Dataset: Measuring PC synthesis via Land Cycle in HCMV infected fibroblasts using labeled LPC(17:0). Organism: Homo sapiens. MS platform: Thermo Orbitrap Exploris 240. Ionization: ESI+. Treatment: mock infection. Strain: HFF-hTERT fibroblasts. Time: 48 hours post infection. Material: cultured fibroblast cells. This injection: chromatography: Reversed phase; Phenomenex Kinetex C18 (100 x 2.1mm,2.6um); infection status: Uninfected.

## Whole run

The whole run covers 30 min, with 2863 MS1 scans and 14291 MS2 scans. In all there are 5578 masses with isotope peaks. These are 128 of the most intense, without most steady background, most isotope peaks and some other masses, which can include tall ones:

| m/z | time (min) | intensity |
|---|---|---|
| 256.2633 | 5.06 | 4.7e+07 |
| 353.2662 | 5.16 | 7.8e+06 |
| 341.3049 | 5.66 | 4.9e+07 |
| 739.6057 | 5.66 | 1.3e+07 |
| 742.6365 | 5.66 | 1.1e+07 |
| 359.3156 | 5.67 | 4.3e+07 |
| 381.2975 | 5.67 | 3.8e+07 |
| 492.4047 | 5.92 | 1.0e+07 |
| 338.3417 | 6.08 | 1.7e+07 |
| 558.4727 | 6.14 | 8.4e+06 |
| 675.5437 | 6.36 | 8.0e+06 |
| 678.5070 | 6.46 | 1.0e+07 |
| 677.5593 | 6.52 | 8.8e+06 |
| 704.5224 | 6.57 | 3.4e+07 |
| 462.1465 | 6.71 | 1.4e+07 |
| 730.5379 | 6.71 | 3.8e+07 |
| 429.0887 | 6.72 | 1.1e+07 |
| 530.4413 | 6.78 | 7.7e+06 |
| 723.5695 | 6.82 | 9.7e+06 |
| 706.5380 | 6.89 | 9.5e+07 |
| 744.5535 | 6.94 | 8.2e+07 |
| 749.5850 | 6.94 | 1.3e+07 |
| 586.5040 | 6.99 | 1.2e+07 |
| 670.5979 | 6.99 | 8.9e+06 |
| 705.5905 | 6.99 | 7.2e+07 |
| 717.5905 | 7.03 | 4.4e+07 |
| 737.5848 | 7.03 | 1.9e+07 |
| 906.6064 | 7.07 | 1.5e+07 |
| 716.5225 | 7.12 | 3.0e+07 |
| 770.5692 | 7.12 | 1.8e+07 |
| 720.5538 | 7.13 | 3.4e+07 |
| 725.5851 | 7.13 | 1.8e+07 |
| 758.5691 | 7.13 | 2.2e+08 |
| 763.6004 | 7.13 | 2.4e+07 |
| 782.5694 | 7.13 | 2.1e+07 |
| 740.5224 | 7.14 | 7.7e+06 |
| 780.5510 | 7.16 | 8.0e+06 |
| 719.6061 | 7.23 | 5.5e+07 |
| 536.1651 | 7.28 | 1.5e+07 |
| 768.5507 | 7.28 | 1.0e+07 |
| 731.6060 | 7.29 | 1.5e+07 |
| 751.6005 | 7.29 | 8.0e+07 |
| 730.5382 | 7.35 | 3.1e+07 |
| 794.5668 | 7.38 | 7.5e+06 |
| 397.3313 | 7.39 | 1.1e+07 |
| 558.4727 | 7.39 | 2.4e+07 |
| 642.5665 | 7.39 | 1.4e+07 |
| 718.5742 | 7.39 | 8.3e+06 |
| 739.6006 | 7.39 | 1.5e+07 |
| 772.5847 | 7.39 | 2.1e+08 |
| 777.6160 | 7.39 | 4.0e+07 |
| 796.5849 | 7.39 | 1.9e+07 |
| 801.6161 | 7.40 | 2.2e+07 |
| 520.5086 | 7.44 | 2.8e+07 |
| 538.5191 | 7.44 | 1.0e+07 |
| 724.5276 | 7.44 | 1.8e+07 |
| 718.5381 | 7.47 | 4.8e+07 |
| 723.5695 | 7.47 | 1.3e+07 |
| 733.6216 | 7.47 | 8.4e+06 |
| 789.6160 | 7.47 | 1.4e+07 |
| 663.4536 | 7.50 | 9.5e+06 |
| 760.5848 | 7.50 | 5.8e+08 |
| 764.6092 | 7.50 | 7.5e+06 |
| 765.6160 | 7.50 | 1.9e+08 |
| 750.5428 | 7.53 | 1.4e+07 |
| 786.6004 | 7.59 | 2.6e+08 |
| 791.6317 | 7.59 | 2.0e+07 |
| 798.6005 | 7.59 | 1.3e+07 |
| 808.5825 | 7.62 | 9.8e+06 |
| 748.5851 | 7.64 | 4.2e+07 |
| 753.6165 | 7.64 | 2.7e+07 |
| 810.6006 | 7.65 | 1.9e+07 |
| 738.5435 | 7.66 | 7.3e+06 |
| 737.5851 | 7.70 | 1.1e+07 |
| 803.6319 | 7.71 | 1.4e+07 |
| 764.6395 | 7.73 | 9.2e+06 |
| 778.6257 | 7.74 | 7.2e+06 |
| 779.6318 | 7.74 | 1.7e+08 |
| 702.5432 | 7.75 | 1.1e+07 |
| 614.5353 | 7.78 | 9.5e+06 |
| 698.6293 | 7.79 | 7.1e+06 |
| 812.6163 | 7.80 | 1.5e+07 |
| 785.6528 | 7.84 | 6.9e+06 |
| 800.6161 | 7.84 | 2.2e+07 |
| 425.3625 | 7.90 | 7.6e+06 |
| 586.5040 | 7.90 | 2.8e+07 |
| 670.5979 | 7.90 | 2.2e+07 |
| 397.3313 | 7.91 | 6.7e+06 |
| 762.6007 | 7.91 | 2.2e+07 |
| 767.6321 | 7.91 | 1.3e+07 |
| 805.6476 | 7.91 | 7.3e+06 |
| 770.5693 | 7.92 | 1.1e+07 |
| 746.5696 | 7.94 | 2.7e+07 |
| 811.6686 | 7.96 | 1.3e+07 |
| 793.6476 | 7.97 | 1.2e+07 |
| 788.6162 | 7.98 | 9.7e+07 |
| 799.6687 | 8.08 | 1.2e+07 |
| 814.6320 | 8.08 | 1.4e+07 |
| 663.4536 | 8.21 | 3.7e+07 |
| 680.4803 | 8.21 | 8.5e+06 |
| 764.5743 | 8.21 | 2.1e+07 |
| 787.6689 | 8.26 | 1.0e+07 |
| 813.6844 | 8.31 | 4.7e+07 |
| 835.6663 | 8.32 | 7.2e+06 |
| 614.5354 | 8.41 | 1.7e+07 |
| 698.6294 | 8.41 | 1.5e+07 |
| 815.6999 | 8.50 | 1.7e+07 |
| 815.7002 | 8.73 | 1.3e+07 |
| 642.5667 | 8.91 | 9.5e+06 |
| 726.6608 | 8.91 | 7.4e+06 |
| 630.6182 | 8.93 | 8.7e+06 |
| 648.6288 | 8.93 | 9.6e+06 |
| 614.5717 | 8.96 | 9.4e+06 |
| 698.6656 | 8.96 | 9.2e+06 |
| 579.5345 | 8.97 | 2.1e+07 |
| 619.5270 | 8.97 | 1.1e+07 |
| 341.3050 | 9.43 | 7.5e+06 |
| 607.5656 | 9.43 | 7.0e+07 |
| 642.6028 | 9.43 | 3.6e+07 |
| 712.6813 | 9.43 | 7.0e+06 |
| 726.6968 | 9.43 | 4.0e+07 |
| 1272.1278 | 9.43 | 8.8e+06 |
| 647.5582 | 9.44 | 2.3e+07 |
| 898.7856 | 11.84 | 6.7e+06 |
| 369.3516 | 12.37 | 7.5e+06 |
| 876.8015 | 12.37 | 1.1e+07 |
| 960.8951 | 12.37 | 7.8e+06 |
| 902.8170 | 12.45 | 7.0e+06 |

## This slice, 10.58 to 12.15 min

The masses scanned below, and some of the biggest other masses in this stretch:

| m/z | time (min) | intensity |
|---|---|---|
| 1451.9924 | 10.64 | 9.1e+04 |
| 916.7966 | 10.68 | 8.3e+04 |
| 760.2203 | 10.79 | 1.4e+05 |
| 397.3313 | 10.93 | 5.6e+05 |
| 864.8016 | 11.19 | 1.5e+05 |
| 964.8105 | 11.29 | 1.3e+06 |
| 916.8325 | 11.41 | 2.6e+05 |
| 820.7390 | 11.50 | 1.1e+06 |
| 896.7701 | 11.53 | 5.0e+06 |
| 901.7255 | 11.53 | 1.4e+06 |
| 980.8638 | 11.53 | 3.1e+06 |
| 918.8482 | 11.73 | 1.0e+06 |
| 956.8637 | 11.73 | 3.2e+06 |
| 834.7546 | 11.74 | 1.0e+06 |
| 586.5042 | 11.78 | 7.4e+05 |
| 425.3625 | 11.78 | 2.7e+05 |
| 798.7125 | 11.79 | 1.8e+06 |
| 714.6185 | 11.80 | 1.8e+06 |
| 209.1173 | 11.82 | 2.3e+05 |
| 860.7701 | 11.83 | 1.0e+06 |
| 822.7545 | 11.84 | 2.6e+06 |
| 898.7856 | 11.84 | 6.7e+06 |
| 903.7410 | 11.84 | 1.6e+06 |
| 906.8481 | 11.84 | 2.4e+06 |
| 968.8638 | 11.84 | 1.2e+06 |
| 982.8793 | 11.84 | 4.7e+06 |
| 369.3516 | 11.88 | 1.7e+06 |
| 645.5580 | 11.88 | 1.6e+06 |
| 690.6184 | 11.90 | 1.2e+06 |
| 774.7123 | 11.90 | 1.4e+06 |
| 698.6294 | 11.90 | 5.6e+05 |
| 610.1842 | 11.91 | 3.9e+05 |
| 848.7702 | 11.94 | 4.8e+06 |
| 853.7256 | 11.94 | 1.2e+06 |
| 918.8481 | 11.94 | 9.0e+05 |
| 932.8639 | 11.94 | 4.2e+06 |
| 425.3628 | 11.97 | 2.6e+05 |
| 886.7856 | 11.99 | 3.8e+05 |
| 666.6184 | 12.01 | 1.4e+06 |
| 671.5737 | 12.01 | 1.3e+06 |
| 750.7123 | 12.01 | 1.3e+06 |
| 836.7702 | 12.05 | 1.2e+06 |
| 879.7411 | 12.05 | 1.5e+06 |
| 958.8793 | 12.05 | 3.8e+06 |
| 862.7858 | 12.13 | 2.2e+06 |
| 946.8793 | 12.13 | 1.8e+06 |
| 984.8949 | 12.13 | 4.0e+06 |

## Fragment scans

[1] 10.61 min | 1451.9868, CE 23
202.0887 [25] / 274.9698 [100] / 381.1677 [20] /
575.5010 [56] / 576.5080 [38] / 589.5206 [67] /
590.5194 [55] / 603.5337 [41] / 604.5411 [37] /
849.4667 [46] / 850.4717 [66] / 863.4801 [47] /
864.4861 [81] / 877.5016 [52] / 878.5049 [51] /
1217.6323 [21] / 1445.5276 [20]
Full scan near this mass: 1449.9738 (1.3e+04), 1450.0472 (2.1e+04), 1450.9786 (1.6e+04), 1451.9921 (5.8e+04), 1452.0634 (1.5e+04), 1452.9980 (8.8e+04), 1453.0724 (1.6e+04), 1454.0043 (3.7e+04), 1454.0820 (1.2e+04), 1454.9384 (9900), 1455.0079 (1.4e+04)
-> Best ion formula, uncertain: C79H146NaO17P2+. This scan alone may not settle the call. Much of the strong signal is not assigned to this ion.

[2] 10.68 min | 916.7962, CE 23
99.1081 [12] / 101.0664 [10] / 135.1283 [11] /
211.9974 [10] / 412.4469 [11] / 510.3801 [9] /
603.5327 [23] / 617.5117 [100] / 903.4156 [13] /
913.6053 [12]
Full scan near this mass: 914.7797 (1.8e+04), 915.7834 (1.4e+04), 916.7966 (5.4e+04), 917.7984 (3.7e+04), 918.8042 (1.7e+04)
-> The ion is C57H106NO7+. This scan alone may not settle the call.

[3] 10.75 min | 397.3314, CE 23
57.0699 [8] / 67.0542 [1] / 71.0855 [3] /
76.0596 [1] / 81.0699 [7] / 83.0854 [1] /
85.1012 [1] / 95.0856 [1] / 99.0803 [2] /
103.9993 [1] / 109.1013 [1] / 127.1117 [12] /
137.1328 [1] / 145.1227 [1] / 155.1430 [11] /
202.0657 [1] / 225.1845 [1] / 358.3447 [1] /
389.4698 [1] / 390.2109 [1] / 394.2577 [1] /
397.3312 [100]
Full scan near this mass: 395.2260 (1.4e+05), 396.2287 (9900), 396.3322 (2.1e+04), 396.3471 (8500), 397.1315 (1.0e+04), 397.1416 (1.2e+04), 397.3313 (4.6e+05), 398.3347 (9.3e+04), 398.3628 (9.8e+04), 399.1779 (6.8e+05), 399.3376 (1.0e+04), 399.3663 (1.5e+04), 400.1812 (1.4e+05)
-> The ion is C24H45O4+. Likely class: Fatty Acyls.
Peak formulas, by exact mass: 57.0699: C4H9+; 67.0542: C5H7+; 71.0855: C5H11+; 81.0699: C6H9+; 83.0854: C6H11+; 85.1012: C6H13+; 95.0856: C7H11+; 99.0803: C6H11O+; 109.1013: C8H13+; 127.1117: C8H15O+; 137.1328: C10H17+; 145.1227: C8H17O2+; 155.1430: C10H19O+; 225.1845: C14H25O2+; 397.3312: C24H45O4+ precursor
Chance of each structure for C24H46O5 [M+H-H2O]+: 0.18 [2-(hydroxymethyl)-2-(octanoyloxymethyl)butyl] decanoate, CCCCCCCCCC(=O)OCC(CC)(CO)COC(=O)CCCCCCC; 0.82 other

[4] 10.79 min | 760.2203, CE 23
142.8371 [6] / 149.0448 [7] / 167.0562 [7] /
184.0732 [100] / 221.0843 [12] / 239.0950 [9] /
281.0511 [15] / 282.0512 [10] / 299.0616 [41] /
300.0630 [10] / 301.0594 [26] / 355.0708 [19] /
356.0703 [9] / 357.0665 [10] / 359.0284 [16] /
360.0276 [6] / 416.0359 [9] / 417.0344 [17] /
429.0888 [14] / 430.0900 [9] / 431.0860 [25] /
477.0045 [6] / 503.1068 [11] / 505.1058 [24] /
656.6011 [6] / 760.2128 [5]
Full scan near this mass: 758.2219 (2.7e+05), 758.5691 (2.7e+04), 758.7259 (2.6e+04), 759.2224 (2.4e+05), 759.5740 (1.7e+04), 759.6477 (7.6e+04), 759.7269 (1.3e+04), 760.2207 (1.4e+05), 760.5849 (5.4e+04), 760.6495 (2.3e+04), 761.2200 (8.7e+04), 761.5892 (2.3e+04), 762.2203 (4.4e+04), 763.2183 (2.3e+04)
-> Unknown. The spectrum may be mixed.

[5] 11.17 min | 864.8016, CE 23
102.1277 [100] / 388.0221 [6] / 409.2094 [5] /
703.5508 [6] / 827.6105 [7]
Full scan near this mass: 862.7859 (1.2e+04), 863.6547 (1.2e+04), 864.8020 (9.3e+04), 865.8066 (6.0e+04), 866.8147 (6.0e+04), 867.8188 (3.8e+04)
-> The ion is C54H106NO6+.

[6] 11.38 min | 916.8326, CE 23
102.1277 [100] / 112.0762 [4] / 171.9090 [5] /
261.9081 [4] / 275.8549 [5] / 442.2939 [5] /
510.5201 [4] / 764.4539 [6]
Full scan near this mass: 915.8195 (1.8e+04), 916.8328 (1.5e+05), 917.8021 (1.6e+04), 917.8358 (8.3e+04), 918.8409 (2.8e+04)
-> The ion is C58H110NO6+.

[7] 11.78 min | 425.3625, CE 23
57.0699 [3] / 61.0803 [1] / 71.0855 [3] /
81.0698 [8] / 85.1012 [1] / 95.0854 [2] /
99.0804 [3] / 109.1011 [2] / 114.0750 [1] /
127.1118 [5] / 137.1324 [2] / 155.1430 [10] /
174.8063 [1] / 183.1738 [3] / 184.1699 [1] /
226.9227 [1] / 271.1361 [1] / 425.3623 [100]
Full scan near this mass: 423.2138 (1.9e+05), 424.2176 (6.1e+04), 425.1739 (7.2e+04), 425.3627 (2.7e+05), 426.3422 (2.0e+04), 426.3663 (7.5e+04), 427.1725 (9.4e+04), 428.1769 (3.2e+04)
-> The ion is C26H49O4+. May be an in-source fragment.
Peak formulas, by exact mass: 57.0699: C4H9+; 71.0855: C5H11+; 81.0698: C6H9+; 85.1012: C6H13+; 95.0854: C7H11+; 99.0804: C6H11O+; 109.1011: C8H13+; 127.1118: C8H15O+; 137.1324: C10H17+; 155.1430: C10H19O+; 183.1738: C12H23O+; 425.3623: C26H49O4+ precursor

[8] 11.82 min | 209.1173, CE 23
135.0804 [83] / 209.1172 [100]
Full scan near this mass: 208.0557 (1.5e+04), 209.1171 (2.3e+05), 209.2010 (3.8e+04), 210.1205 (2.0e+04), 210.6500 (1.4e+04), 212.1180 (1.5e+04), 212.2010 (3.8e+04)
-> The ion is C12H17O3+.
Peak formulas, by exact mass: 135.0804: C9H11O+ (loss of C3H6O2); 209.1172: C12H17O3+ precursor

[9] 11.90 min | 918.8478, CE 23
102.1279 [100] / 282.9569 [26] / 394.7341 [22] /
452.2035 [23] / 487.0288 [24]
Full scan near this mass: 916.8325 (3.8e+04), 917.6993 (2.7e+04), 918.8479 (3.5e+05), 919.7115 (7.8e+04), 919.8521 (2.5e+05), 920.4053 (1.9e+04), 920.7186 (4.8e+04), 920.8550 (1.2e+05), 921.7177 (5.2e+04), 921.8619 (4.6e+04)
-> The ion is C58H112NO6+. Likely class: Glycerolipids.

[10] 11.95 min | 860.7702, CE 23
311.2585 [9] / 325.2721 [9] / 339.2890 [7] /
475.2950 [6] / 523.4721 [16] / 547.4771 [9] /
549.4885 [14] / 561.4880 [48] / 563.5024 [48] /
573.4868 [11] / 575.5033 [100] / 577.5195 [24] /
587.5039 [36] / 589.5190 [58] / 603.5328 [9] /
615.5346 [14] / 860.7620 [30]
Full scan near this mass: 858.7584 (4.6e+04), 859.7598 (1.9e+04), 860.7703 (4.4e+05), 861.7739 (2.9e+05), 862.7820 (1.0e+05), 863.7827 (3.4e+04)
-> [M+NH4]+ of TG 51:3, C54H98O6 (rule-based lipid annotation).
Peak formulas, by exact mass: 311.2585: C19H35O3+; 339.2890: C21H39O3+; 523.4721: C33H63O4+; 549.4885: C35H65O4+; 561.4880: C36H65O4+; 563.5024: C36H67O4+; 573.4868: C37H65O4+; 575.5033: C37H67O4+; 577.5195: C37H69O4+; 587.5039: C38H67O4+; 589.5190: C38H69O4+; 603.5328: C39H71O4+; 615.5346: C40H71O4+; 860.7620: C54H102NO6+ precursor

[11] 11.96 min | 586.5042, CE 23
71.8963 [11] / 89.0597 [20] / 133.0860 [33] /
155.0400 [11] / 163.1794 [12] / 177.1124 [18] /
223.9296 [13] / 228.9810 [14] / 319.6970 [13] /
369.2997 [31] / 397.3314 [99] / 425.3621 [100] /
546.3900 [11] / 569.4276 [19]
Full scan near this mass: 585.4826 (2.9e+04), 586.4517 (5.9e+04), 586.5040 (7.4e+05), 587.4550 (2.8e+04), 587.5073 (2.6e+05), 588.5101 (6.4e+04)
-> Best ion formula, uncertain: C34H68NO6+.
Peak formulas, by exact mass: 369.2997: C22H41O4+; 397.3314: C24H45O4+; 425.3621: C26H49O4+

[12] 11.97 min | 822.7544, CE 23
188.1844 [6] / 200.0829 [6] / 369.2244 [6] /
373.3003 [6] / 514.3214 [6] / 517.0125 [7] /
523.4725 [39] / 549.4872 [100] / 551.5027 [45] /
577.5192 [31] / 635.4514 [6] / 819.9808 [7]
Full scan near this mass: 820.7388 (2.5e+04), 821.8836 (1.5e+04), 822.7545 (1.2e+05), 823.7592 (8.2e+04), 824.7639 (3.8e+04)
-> Level 3: TG 48:1 | C51H96O6 | [M+NH4]+.
Peak formulas, by exact mass: 523.4725: C33H63O4+; 549.4872: C35H65O4+; 551.5027: C35H67O4+; 577.5192: C37H69O4+

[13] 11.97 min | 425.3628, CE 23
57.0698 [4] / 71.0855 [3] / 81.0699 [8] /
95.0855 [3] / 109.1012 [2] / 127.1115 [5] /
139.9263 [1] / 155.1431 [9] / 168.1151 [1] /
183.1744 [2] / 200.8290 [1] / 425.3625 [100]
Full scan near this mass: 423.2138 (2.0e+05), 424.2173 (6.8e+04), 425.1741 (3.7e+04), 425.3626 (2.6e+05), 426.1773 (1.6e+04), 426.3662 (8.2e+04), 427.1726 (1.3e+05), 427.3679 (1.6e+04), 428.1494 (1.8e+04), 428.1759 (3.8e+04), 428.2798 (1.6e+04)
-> The ion is C26H49O4+. May be an in-source fragment.
Peak formulas, by exact mass: 57.0698: C4H9+; 71.0855: C5H11+; 81.0699: C6H9+; 95.0855: C7H11+; 109.1012: C8H13+; 127.1115: C8H15O+; 155.1431: C10H19O+; 183.1744: C12H23O+; 425.3625: C26H49O4+ precursor

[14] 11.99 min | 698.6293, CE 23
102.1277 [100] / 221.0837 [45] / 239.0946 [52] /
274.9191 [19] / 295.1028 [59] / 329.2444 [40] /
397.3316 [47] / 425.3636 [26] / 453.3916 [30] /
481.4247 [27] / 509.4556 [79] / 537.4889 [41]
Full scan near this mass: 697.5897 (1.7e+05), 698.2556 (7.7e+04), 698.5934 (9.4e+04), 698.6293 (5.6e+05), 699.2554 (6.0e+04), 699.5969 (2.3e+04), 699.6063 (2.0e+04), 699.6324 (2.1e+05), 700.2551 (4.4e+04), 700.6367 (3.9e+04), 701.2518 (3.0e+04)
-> The ion is C42H84NO6+. Likely class: Glycerolipids.
Peak formulas, by exact mass: 397.3316: C24H45O4+; 481.4247: C30H57O4+; 509.4556: C32H61O4+; 537.4889: C34H65O4+

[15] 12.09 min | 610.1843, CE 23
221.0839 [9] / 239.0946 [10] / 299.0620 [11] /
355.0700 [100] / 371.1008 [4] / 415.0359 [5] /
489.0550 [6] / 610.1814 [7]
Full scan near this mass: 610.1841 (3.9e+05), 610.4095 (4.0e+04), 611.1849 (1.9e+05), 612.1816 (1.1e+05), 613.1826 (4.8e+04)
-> Reads as siloxane background ion.

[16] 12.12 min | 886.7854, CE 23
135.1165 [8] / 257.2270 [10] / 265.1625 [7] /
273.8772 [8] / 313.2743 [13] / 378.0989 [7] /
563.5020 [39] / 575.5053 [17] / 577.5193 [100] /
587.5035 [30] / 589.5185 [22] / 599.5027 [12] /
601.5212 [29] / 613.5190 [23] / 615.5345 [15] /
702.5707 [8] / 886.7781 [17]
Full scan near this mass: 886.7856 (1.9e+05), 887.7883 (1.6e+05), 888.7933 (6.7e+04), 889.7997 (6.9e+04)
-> triacylglycerol; TG 53:4; C56H100O6; [M+NH4]+.
Peak formulas, by exact mass: 135.1165: C10H15+; 257.2270: C19H29+; 313.2743: C19H37O3+; 563.5020: C36H67O4+; 577.5193: C37H69O4+; 587.5035: C38H67O4+; 589.5185: C38H69O4+; 599.5027: C39H67O4+; 613.5190: C40H69O4+; 615.5345: C40H71O4+; 886.7781: C56H104NO6+ precursor

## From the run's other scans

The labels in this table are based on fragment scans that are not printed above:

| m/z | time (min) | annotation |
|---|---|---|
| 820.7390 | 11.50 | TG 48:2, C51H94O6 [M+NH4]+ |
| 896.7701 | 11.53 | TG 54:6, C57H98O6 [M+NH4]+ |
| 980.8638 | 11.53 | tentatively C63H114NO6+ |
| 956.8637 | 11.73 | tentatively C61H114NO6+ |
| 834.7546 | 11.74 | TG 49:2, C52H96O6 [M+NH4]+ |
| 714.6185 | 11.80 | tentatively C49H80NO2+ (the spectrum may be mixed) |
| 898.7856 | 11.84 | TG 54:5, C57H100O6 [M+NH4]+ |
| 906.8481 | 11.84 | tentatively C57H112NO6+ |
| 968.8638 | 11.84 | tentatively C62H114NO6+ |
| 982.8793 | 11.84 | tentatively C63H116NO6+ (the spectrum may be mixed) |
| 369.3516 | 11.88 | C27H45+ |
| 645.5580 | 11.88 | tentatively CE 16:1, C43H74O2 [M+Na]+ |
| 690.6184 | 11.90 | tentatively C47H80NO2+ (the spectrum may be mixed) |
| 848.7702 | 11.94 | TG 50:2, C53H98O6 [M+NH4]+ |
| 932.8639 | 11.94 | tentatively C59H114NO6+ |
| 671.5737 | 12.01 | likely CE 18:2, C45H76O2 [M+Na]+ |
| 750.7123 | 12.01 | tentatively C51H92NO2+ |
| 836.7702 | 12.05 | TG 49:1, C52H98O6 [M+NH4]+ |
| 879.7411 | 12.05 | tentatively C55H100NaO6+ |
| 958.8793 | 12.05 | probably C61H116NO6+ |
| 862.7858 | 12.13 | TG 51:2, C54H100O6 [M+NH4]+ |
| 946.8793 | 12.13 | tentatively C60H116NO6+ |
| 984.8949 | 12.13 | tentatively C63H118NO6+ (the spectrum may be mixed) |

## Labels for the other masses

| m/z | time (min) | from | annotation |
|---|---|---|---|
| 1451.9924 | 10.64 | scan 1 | tentatively C79H146NaO17P2+ (the spectrum may be mixed) |
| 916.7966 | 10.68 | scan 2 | probably C57H106NO7+ |
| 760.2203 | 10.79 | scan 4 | unknown |
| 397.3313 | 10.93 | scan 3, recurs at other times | C24H45O4+ (perhaps background, or a peak's tail) |
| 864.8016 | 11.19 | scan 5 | C54H106NO6+ |
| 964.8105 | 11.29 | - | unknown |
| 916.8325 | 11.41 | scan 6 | C58H110NO6+ |
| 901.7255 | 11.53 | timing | probably [M+Na]+ of the molecule that gives 896.7701 (TG 54:6) |
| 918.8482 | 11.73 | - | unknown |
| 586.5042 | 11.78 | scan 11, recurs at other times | tentatively C34H68NO6+ (perhaps background, or a peak's tail) |
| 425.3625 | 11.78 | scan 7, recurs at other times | C26H49O4+ (perhaps background, or a peak's tail) |
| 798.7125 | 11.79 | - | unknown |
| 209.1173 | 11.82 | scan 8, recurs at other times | C12H17O3+ (perhaps background, or a peak's tail) |
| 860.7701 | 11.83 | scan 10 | TG 51:3, C54H98O6 [M+NH4]+ |
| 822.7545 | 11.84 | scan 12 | TG 48:1, C51H96O6 [M+NH4]+ |
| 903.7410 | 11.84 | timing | probably [M+Na]+ of the molecule that gives 898.7856 (TG 54:5) |
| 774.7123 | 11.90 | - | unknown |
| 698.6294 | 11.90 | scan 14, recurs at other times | C42H84NO6+ (perhaps background, or a peak's tail) |
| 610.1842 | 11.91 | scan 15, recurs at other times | probably a siloxane background ion (perhaps background, or a peak's tail) |
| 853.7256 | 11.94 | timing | probably [M+Na]+ of the molecule that gives 848.7702 (TG 50:2) |
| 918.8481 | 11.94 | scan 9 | C58H112NO6+ |
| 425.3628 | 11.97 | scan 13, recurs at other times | C26H49O4+ (perhaps background, or a peak's tail) |
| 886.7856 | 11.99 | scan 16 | TG 53:4, C56H100O6 [M+NH4]+ |
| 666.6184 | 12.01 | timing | probably [M+NH4]+ of the molecule that gives 671.5737 (likely CE 18:2) |

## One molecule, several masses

- At 11.53 min, 2 masses probably come from one molecule, TG 54:6 (C57H98O6): 896.7701 [M+NH4]+ and 901.7255 [M+Na]+.
- At 11.84 min, 2 masses probably come from one molecule, TG 54:5 (C57H100O6): 898.7856 [M+NH4]+ and 903.7410 [M+Na]+.
- At 11.94 min, 2 masses probably come from one molecule, TG 50:2 (C53H98O6): 848.7702 [M+NH4]+ and 853.7256 [M+Na]+.
- At 12.01 min, 2 masses probably come from one molecule, likely CE 18:2 (C45H76O2): 671.5737 [M+Na]+ and 666.6184 [M+NH4]+.